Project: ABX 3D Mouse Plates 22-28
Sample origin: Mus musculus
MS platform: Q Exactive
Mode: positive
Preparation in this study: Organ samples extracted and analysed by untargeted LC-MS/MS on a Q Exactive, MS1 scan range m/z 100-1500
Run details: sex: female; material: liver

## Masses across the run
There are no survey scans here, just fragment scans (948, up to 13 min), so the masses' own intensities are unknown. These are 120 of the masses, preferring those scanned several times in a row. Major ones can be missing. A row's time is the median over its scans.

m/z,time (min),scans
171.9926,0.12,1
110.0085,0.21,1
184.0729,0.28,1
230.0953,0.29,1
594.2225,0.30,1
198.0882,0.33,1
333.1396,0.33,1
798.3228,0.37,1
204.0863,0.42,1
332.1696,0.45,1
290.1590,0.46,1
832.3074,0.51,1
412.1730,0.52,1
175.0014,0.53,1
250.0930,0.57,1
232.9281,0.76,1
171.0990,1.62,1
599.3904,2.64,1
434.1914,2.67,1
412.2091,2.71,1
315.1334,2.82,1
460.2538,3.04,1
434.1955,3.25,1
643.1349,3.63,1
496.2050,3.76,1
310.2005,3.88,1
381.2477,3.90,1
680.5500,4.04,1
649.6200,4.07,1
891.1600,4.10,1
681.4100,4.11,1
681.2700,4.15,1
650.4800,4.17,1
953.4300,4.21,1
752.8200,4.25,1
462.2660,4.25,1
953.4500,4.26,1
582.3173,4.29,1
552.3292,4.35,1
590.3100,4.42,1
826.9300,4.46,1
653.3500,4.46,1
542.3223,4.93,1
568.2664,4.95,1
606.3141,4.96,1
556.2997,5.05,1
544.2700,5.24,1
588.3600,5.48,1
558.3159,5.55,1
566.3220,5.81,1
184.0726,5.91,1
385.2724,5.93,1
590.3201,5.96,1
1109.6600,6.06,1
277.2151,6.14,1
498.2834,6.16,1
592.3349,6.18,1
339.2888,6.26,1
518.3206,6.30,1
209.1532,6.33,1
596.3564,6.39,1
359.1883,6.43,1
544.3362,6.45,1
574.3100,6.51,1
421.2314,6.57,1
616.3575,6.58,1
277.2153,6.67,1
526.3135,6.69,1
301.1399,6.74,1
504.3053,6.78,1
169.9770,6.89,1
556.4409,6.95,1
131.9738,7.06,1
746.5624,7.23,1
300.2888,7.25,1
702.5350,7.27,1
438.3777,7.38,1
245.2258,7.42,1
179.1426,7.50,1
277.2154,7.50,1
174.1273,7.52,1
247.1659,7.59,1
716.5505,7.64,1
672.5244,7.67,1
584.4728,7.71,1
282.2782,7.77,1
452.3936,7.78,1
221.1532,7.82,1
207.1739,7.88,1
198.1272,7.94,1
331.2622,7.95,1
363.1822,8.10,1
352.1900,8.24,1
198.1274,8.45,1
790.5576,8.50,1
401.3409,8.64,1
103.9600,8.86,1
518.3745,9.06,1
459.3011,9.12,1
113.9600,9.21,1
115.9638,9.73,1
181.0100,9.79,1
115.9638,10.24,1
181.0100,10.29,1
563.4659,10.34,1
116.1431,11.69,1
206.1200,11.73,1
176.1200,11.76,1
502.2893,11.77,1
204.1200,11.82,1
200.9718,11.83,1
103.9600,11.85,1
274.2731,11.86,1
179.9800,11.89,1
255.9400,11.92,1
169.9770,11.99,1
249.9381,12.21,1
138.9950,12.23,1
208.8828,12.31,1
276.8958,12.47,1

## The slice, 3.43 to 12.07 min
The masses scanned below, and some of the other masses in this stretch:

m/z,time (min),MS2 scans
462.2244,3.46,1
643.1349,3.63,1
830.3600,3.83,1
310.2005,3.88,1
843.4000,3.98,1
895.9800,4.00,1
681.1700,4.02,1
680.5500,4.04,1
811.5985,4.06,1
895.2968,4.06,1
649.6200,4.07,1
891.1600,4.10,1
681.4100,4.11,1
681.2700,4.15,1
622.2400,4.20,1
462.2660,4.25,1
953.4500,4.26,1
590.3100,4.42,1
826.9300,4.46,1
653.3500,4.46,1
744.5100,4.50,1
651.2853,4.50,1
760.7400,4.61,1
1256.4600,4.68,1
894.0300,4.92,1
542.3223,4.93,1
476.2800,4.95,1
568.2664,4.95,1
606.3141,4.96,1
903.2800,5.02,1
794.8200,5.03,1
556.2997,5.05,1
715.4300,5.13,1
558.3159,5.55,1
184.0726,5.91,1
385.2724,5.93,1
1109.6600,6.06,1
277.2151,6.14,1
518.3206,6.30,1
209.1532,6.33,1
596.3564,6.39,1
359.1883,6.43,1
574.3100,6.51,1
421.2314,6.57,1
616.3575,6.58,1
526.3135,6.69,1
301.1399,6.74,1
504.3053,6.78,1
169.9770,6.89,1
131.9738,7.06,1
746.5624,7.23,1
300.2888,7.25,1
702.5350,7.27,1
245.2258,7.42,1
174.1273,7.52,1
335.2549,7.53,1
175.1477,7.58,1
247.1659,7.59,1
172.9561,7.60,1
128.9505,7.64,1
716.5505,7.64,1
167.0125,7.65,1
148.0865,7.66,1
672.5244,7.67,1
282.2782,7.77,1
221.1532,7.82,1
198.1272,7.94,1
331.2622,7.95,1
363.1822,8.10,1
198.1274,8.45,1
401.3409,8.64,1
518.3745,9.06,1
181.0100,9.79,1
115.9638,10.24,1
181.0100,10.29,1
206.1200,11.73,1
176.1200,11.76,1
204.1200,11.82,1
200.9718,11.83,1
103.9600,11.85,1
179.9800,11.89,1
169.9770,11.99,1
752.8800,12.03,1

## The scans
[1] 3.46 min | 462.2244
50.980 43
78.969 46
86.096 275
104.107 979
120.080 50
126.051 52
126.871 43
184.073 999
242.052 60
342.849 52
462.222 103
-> Fragments with one fitting formula: 104.107 C5H14NO+, 86.096 C5H12N+. Commonly read as 104.107 (choline), though other structures fit.

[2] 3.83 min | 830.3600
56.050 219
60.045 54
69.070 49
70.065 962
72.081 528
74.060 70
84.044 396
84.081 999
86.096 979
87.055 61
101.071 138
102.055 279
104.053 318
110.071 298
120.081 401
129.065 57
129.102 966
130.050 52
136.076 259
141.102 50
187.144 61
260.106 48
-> Fragments with one fitting formula: 141.102 C7H13N2O+, 136.076 C8H10NO+, 130.050 C5H8NO3+, 129.102 C6H13N2O+, 129.065 C5H9N2O2+, 120.081 C8H10N+, 110.071 C5H8N3+, 102.055 C4H8NO2+, 101.071 C4H9N2O+, 87.055 C3H7N2O+, 86.096 C5H12N+, 84.081 C5H10N+, 84.044 C4H6NO+, 74.060 C3H8NO+, 72.081 C4H10N+, 70.065 C4H8N+, 60.045 C2H6NO+, 56.050 C3H6N+. Commonly read as 136.076 (tyrosine immonium), 120.081 (phenylalanine immonium), 110.071 (histidine immonium), though other structures fit.

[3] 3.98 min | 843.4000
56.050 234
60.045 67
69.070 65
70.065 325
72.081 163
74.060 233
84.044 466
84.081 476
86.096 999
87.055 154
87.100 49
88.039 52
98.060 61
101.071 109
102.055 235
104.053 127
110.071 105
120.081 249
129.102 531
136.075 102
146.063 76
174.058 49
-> Fragments with one fitting formula: 136.075 C8H10NO+, 129.102 C6H13N2O+, 120.081 C8H10N+, 110.071 C5H8N3+, 102.055 C4H8NO2+, 101.071 C4H9N2O+, 98.060 C5H8NO+, 88.039 C3H6NO2+, 87.055 C3H7N2O+, 86.096 C5H12N+, 84.081 C5H10N+, 84.044 C4H6NO+, 74.060 C3H8NO+, 72.081 C4H10N+, 70.065 C4H8N+, 69.070 C5H9+, 60.045 C2H6NO+, 56.050 C3H6N+. Commonly read as 120.081 (phenylalanine immonium), 86.096 (leucine or isoleucine immonium), 84.081 (lysine or pipecolate immonium), though other structures fit.

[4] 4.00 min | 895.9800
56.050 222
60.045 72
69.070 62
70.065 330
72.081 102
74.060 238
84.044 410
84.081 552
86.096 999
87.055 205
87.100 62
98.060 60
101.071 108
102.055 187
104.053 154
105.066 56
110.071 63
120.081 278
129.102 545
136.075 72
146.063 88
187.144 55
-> Fragments with one fitting formula: 136.075 C8H10NO+, 129.102 C6H13N2O+, 120.081 C8H10N+, 110.071 C5H8N3+, 105.066 C3H9N2O2+, 102.055 C4H8NO2+, 101.071 C4H9N2O+, 98.060 C5H8NO+, 87.055 C3H7N2O+, 86.096 C5H12N+, 84.081 C5H10N+, 84.044 C4H6NO+, 74.060 C3H8NO+, 72.081 C4H10N+, 70.065 C4H8N+, 69.070 C5H9+, 60.045 C2H6NO+, 56.050 C3H6N+. Commonly read as 120.081 (phenylalanine immonium), 86.096 (leucine or isoleucine immonium), 84.081 (lysine or pipecolate immonium), though other structures fit.

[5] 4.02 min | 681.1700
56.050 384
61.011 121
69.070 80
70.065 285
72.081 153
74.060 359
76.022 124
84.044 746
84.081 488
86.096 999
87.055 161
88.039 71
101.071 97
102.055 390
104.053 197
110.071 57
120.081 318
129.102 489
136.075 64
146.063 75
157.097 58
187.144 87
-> Fragments with one fitting formula: 157.097 C7H13N2O2+, 136.075 C8H10NO+, 129.102 C6H13N2O+, 120.081 C8H10N+, 110.071 C5H8N3+, 102.055 C4H8NO2+, 101.071 C4H9N2O+, 88.039 C3H6NO2+, 87.055 C3H7N2O+, 86.096 C5H12N+, 84.081 C5H10N+, 84.044 C4H6NO+, 74.060 C3H8NO+, 72.081 C4H10N+, 70.065 C4H8N+, 69.070 C5H9+, 56.050 C3H6N+. Commonly read as 120.081 (phenylalanine immonium), 86.096 (leucine or isoleucine immonium), 84.081 (lysine or pipecolate immonium), though other structures fit.

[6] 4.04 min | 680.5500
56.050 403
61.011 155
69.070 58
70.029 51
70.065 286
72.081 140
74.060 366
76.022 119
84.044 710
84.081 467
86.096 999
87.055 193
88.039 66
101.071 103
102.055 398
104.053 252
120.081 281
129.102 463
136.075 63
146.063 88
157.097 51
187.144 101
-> Fragments with one fitting formula: 157.097 C7H13N2O2+, 136.075 C8H10NO+, 129.102 C6H13N2O+, 120.081 C8H10N+, 102.055 C4H8NO2+, 101.071 C4H9N2O+, 88.039 C3H6NO2+, 87.055 C3H7N2O+, 86.096 C5H12N+, 84.081 C5H10N+, 84.044 C4H6NO+, 74.060 C3H8NO+, 72.081 C4H10N+, 70.065 C4H8N+, 70.029 C3H4NO+, 69.070 C5H9+, 56.050 C3H6N+. Commonly read as 120.081 (phenylalanine immonium), 86.096 (leucine or isoleucine immonium), 84.081 (lysine or pipecolate immonium), though other structures fit.

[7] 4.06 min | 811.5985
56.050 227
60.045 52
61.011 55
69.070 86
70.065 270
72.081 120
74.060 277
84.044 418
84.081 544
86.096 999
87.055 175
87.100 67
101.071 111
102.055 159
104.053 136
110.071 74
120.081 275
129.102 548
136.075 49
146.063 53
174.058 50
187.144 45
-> Fragments with one fitting formula: 129.102 C6H13N2O+, 120.081 C8H10N+, 110.071 C5H8N3+, 102.055 C4H8NO2+, 101.071 C4H9N2O+, 87.055 C3H7N2O+, 86.096 C5H12N+, 84.081 C5H10N+, 84.044 C4H6NO+, 74.060 C3H8NO+, 72.081 C4H10N+, 70.065 C4H8N+, 69.070 C5H9+, 60.045 C2H6NO+, 56.050 C3H6N+. Commonly read as 120.081 (phenylalanine immonium), 86.096 (leucine or isoleucine immonium), 84.081 (lysine or pipecolate immonium), though other structures fit.

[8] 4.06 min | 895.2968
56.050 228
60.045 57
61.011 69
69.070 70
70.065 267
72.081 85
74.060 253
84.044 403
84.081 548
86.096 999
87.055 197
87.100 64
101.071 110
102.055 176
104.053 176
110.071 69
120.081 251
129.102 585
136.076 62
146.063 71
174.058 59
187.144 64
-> Fragments with one fitting formula: 136.076 C8H10NO+, 129.102 C6H13N2O+, 120.081 C8H10N+, 110.071 C5H8N3+, 102.055 C4H8NO2+, 101.071 C4H9N2O+, 87.055 C3H7N2O+, 86.096 C5H12N+, 84.081 C5H10N+, 84.044 C4H6NO+, 74.060 C3H8NO+, 72.081 C4H10N+, 70.065 C4H8N+, 69.070 C5H9+, 60.045 C2H6NO+, 56.050 C3H6N+. Commonly read as 120.081 (phenylalanine immonium), 86.096 (leucine or isoleucine immonium), 84.081 (lysine or pipecolate immonium), though other structures fit.

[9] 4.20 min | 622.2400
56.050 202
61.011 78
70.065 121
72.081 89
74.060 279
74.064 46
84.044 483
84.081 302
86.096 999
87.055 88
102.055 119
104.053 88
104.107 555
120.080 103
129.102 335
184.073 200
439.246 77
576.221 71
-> Fragments with one fitting formula: 120.080 C8H10N+, 104.107 C5H14NO+, 102.055 C4H8NO2+, 87.055 C3H7N2O+, 86.096 C5H12N+, 84.081 C5H10N+, 84.044 C4H6NO+, 74.060 C3H8NO+, 72.081 C4H10N+, 70.065 C4H8N+, 56.050 C3H6N+. Commonly read as 104.107 (choline), 84.081 (lysine or pipecolate immonium), 84.044 (glutamate or glutamine fragment), though other structures fit.

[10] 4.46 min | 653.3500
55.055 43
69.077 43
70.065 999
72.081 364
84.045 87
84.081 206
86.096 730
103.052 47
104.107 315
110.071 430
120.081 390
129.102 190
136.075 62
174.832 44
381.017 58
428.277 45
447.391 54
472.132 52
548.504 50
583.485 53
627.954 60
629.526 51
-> Fragments with one fitting formula: 136.075 C8H10NO+, 129.102 C6H13N2O+, 120.081 C8H10N+, 110.071 C5H8N3+, 104.107 C5H14NO+, 86.096 C5H12N+, 84.081 C5H10N+, 84.045 C4H6NO+, 72.081 C4H10N+, 70.065 C4H8N+. Commonly read as 120.081 (phenylalanine immonium), 110.071 (histidine immonium), 104.107 (choline), though other structures fit.

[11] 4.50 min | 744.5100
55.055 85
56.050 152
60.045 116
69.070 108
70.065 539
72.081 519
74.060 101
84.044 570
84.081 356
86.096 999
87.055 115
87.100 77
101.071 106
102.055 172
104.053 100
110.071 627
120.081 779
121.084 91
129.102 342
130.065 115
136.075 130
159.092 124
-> Fragments with one fitting formula: 159.092 C10H11N2+, 136.075 C8H10NO+, 130.065 C9H8N+, 129.102 C6H13N2O+, 120.081 C8H10N+, 110.071 C5H8N3+, 102.055 C4H8NO2+, 101.071 C4H9N2O+, 87.055 C3H7N2O+, 86.096 C5H12N+, 84.081 C5H10N+, 84.044 C4H6NO+, 74.060 C3H8NO+, 72.081 C4H10N+, 70.065 C4H8N+, 69.070 C5H9+, 60.045 C2H6NO+, 56.050 C3H6N+, 55.055 C4H7+. Commonly read as 120.081 (phenylalanine immonium), 110.071 (histidine immonium), 86.096 (leucine or isoleucine immonium), though other structures fit.

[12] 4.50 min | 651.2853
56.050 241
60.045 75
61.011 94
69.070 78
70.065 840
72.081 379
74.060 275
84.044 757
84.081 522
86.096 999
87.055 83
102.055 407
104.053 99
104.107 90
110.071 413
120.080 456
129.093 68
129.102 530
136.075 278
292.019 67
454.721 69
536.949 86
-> Fragments with one fitting formula: 136.075 C8H10NO+, 120.080 C8H10N+, 110.071 C5H8N3+, 104.107 C5H14NO+, 102.055 C4H8NO2+, 87.055 C3H7N2O+, 86.096 C5H12N+, 84.081 C5H10N+, 84.044 C4H6NO+, 74.060 C3H8NO+, 72.081 C4H10N+, 70.065 C4H8N+, 69.070 C5H9+, 60.045 C2H6NO+, 56.050 C3H6N+. Commonly read as 136.075 (tyrosine immonium), 120.080 (phenylalanine immonium), 110.071 (histidine immonium), though other structures fit.

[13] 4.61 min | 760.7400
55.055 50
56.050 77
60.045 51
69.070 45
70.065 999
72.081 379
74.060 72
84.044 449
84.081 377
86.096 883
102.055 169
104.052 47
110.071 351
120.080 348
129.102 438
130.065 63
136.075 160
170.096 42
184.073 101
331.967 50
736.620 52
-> Fragments with one fitting formula: 136.075 C8H10NO+, 130.065 C9H8N+, 129.102 C6H13N2O+, 120.080 C8H10N+, 102.055 C4H8NO2+, 86.096 C5H12N+, 84.081 C5H10N+, 84.044 C4H6NO+, 74.060 C3H8NO+, 72.081 C4H10N+, 70.065 C4H8N+, 60.045 C2H6NO+, 56.050 C3H6N+, 55.055 C4H7+. Commonly read as 136.075 (tyrosine immonium), 120.080 (phenylalanine immonium), 84.081 (lysine or pipecolate immonium), though other structures fit.

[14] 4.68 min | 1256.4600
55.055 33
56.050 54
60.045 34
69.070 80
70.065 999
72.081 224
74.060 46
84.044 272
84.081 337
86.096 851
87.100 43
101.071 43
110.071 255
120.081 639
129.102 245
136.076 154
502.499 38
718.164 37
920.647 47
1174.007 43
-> Fragments with one fitting formula: 136.076 C8H10NO+, 129.102 C6H13N2O+, 120.081 C8H10N+, 110.071 C5H8N3+, 86.096 C5H12N+, 84.081 C5H10N+, 84.044 C4H6NO+, 72.081 C4H10N+, 70.065 C4H8N+, 69.070 C5H9+, 56.050 C3H6N+. Commonly read as 136.076 (tyrosine immonium), 120.081 (phenylalanine immonium), 110.071 (histidine immonium), though other structures fit.

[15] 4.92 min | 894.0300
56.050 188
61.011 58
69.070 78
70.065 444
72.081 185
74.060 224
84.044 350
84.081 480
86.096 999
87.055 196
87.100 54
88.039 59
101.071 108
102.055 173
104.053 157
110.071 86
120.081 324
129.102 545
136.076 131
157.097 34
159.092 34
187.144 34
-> Fragments with one fitting formula: 136.076 C8H10NO+, 129.102 C6H13N2O+, 120.081 C8H10N+, 110.071 C5H8N3+, 102.055 C4H8NO2+, 101.071 C4H9N2O+, 88.039 C3H6NO2+, 87.055 C3H7N2O+, 86.096 C5H12N+, 84.081 C5H10N+, 84.044 C4H6NO+, 74.060 C3H8NO+, 72.081 C4H10N+, 70.065 C4H8N+, 69.070 C5H9+, 56.050 C3H6N+. Commonly read as 120.081 (phenylalanine immonium), 86.096 (leucine or isoleucine immonium), 84.081 (lysine or pipecolate immonium), though other structures fit.

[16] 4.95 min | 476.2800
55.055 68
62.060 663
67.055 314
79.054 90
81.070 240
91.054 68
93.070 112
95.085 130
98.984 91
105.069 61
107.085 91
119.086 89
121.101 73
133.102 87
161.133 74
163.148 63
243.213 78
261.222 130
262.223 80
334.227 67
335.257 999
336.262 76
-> Fragments with one fitting formula: 163.148 C12H19+, 133.102 C10H13+, 121.101 C9H13+, 119.086 C9H11+, 107.085 C8H11+, 105.069 C8H9+, 95.085 C7H11+, 93.070 C7H9+, 91.054 C7H7+, 81.070 C6H9+, 79.054 C6H7+, 67.055 C5H7+, 62.060 C2H8NO+, 55.055 C4H7+.

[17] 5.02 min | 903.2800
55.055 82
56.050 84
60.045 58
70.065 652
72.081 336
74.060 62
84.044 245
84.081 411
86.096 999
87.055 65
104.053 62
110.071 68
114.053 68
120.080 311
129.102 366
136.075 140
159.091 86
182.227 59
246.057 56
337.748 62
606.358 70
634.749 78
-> Fragments with one fitting formula: 159.091 C10H11N2+, 136.075 C8H10NO+, 129.102 C6H13N2O+, 120.080 C8H10N+, 87.055 C3H7N2O+, 86.096 C5H12N+, 84.081 C5H10N+, 84.044 C4H6NO+, 74.060 C3H8NO+, 72.081 C4H10N+, 70.065 C4H8N+, 60.045 C2H6NO+, 56.050 C3H6N+, 55.055 C4H7+. Commonly read as 120.080 (phenylalanine immonium), 86.096 (leucine or isoleucine immonium), 84.081 (lysine or pipecolate immonium), though other structures fit.

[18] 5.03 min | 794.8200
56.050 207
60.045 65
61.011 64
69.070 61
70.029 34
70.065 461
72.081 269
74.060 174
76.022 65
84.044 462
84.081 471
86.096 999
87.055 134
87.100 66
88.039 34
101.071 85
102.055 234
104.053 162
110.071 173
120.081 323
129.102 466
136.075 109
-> Fragments with one fitting formula: 136.075 C8H10NO+, 129.102 C6H13N2O+, 120.081 C8H10N+, 110.071 C5H8N3+, 102.055 C4H8NO2+, 101.071 C4H9N2O+, 87.055 C3H7N2O+, 86.096 C5H12N+, 84.081 C5H10N+, 84.044 C4H6NO+, 74.060 C3H8NO+, 72.081 C4H10N+, 70.065 C4H8N+, 69.070 C5H9+, 60.045 C2H6NO+, 56.050 C3H6N+. Commonly read as 120.081 (phenylalanine immonium), 110.071 (histidine immonium), 86.096 (leucine or isoleucine immonium), though other structures fit.

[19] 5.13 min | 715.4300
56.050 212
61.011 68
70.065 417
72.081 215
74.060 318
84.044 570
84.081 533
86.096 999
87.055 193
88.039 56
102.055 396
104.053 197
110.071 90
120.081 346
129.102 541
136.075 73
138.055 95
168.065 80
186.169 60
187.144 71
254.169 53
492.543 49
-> Fragments with one fitting formula: 138.055 C7H8NO2+, 136.075 C8H10NO+, 129.102 C6H13N2O+, 120.081 C8H10N+, 110.071 C5H8N3+, 102.055 C4H8NO2+, 88.039 C3H6NO2+, 87.055 C3H7N2O+, 86.096 C5H12N+, 84.081 C5H10N+, 84.044 C4H6NO+, 74.060 C3H8NO+, 72.081 C4H10N+, 70.065 C4H8N+, 56.050 C3H6N+. Commonly read as 120.081 (phenylalanine immonium), 86.096 (leucine or isoleucine immonium), 84.081 (lysine or pipecolate immonium), though other structures fit.

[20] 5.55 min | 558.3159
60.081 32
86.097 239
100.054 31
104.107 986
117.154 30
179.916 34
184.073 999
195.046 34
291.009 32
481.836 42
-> Tentatively the lipid LPC 20:5;O (C28H48NO8P, [M+H]+). Estimated probability 0.67.
Assigned peaks: 184.073 = C5H15NO4P+; 104.107 = C5H14NO+; 86.097 = C5H12N+

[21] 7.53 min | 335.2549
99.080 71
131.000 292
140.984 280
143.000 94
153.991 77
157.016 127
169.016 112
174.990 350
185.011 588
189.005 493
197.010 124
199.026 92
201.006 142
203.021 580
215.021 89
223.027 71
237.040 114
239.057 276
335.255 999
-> Ion formula C19H36NaO3+; adduct and structure open. Another ion of the same compound would help confirm this. Some main peaks are unassigned, so the spectrum may be mixed.

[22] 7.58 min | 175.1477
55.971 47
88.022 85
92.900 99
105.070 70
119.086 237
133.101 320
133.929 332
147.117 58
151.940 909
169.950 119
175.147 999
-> Ion formula C13H19+; adduct and structure open. A better scan would help confirm this.

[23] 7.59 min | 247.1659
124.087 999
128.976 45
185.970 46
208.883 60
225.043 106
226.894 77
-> Ion formula probably C12H19N6+. A better scan would help confirm this. Estimated probability 0.70.
Assigned peaks: 124.087 = C6H10N3+ loss of C6H9N3

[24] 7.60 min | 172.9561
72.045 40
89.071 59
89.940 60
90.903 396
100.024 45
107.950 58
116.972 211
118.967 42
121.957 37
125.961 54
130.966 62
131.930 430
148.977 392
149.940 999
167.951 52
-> Reads as inorganic or metal-containing ion. Estimated probability 0.80.

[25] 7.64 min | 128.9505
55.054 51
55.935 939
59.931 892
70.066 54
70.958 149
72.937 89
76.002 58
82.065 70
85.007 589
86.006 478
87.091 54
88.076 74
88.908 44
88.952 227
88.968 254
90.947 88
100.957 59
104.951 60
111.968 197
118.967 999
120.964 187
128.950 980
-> Reads as inorganic or metal-containing ion. Estimated probability 0.80.

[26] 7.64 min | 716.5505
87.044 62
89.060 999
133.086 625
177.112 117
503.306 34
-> C36H78NO12+; most likely C36H74O12 as [M+NH4]+. No structure assigned. Estimated probability 0.77.
Assigned peaks: 177.112 = C8H17O4+; 133.086 = C6H13O3+; 89.060 = C4H9O2+; 87.044 = C4H7O2+
Candidates for C36H74O12 [M+NH4]+, with the chance of each: CCCCCCCCCCCCCCOCCOCCOCCOCCOCCOCCOCCOCCOCCOCCOCCO, p=0.46; not listed, p=0.54

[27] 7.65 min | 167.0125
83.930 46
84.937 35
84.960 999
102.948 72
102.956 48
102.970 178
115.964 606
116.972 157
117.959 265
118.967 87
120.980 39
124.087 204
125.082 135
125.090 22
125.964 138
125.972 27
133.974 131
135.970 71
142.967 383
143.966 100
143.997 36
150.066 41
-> Reads as inorganic or metal-containing ion. Estimated probability 0.80.

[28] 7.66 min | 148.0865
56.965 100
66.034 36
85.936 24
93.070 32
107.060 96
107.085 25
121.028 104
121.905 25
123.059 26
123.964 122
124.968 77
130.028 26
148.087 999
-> Ion formula probably C8H10N3+.

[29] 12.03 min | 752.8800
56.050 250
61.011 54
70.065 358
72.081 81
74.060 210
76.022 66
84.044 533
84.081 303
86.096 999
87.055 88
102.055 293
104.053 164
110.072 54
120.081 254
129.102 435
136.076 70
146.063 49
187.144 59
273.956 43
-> Fragments with one fitting formula: 136.076 C8H10NO+, 129.102 C6H13N2O+, 120.081 C8H10N+, 102.055 C4H8NO2+, 87.055 C3H7N2O+, 86.096 C5H12N+, 84.081 C5H10N+, 84.044 C4H6NO+, 74.060 C3H8NO+, 72.081 C4H10N+, 70.065 C4H8N+, 56.050 C3H6N+. Commonly read as 120.081 (phenylalanine immonium), 86.096 (leucine or isoleucine immonium), 84.081 (lysine or pipecolate immonium), though other structures fit.

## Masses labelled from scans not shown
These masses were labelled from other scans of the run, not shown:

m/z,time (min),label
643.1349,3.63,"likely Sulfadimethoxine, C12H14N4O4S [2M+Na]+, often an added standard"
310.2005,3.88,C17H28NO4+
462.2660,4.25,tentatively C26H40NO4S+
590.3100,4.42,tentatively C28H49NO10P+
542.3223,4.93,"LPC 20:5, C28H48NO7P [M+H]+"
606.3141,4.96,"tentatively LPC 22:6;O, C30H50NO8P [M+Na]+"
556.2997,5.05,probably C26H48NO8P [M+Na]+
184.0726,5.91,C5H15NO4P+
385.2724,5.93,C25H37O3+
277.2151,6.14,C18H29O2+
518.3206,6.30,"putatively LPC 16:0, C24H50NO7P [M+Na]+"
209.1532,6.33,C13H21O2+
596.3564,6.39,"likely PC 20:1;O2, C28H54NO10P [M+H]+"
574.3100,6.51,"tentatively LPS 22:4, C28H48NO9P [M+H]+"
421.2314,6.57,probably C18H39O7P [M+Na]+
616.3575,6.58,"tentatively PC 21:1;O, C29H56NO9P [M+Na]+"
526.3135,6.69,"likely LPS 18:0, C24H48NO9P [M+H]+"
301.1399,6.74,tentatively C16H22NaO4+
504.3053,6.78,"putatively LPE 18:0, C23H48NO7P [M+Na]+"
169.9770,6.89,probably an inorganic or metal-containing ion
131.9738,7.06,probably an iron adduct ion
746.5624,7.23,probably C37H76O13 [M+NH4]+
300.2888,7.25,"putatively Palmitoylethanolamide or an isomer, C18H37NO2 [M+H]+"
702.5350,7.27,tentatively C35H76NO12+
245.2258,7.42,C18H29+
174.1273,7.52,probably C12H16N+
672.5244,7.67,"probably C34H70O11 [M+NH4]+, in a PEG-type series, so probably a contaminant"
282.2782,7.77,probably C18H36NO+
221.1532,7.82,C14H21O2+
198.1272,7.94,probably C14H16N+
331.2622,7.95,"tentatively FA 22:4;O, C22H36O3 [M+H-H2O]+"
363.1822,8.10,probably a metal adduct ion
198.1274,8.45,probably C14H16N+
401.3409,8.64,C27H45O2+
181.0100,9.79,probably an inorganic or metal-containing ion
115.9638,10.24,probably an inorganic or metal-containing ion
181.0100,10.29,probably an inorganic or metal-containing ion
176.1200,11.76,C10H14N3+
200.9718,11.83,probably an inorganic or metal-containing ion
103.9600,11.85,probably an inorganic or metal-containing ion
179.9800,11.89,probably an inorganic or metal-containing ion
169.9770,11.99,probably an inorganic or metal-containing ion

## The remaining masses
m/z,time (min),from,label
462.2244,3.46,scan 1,unlabelled
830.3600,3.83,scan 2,unlabelled
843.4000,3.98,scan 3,unlabelled
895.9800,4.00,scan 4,unlabelled
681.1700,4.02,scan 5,unlabelled
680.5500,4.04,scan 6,unlabelled
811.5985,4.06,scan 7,unlabelled
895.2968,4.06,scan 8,unlabelled
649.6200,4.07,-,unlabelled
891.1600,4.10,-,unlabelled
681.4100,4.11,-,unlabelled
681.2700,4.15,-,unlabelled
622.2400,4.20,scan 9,unlabelled
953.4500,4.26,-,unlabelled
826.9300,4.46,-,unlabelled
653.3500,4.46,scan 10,unlabelled
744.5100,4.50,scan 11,unlabelled
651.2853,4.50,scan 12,unlabelled
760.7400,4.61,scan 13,unlabelled
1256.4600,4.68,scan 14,unlabelled
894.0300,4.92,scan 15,unlabelled
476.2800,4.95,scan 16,unlabelled
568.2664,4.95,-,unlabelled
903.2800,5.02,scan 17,unlabelled
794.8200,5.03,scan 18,unlabelled
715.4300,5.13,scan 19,unlabelled
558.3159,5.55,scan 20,"tentatively LPC 20:5;O, C28H48NO8P [M+H]+"
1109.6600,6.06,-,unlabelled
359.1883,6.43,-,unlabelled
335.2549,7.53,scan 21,probably C19H36NaO3+ (the spectrum may be mixed)
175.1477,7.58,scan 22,probably C13H19+
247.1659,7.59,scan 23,tentatively C12H19N6+
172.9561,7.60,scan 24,probably an inorganic or metal-containing ion
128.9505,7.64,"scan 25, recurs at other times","probably an inorganic or metal-containing ion (perhaps background, or a peak's tail)"
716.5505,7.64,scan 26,"probably C36H74O12 [M+NH4]+, in a PEG-type series, so probably a contaminant"
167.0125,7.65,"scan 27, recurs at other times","probably an inorganic or metal-containing ion (perhaps background, or a peak's tail)"
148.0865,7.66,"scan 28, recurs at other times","tentatively C8H10N3+ (perhaps background, or a peak's tail)"
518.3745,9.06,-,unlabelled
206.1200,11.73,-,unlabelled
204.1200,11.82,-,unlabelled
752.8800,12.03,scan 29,unlabelled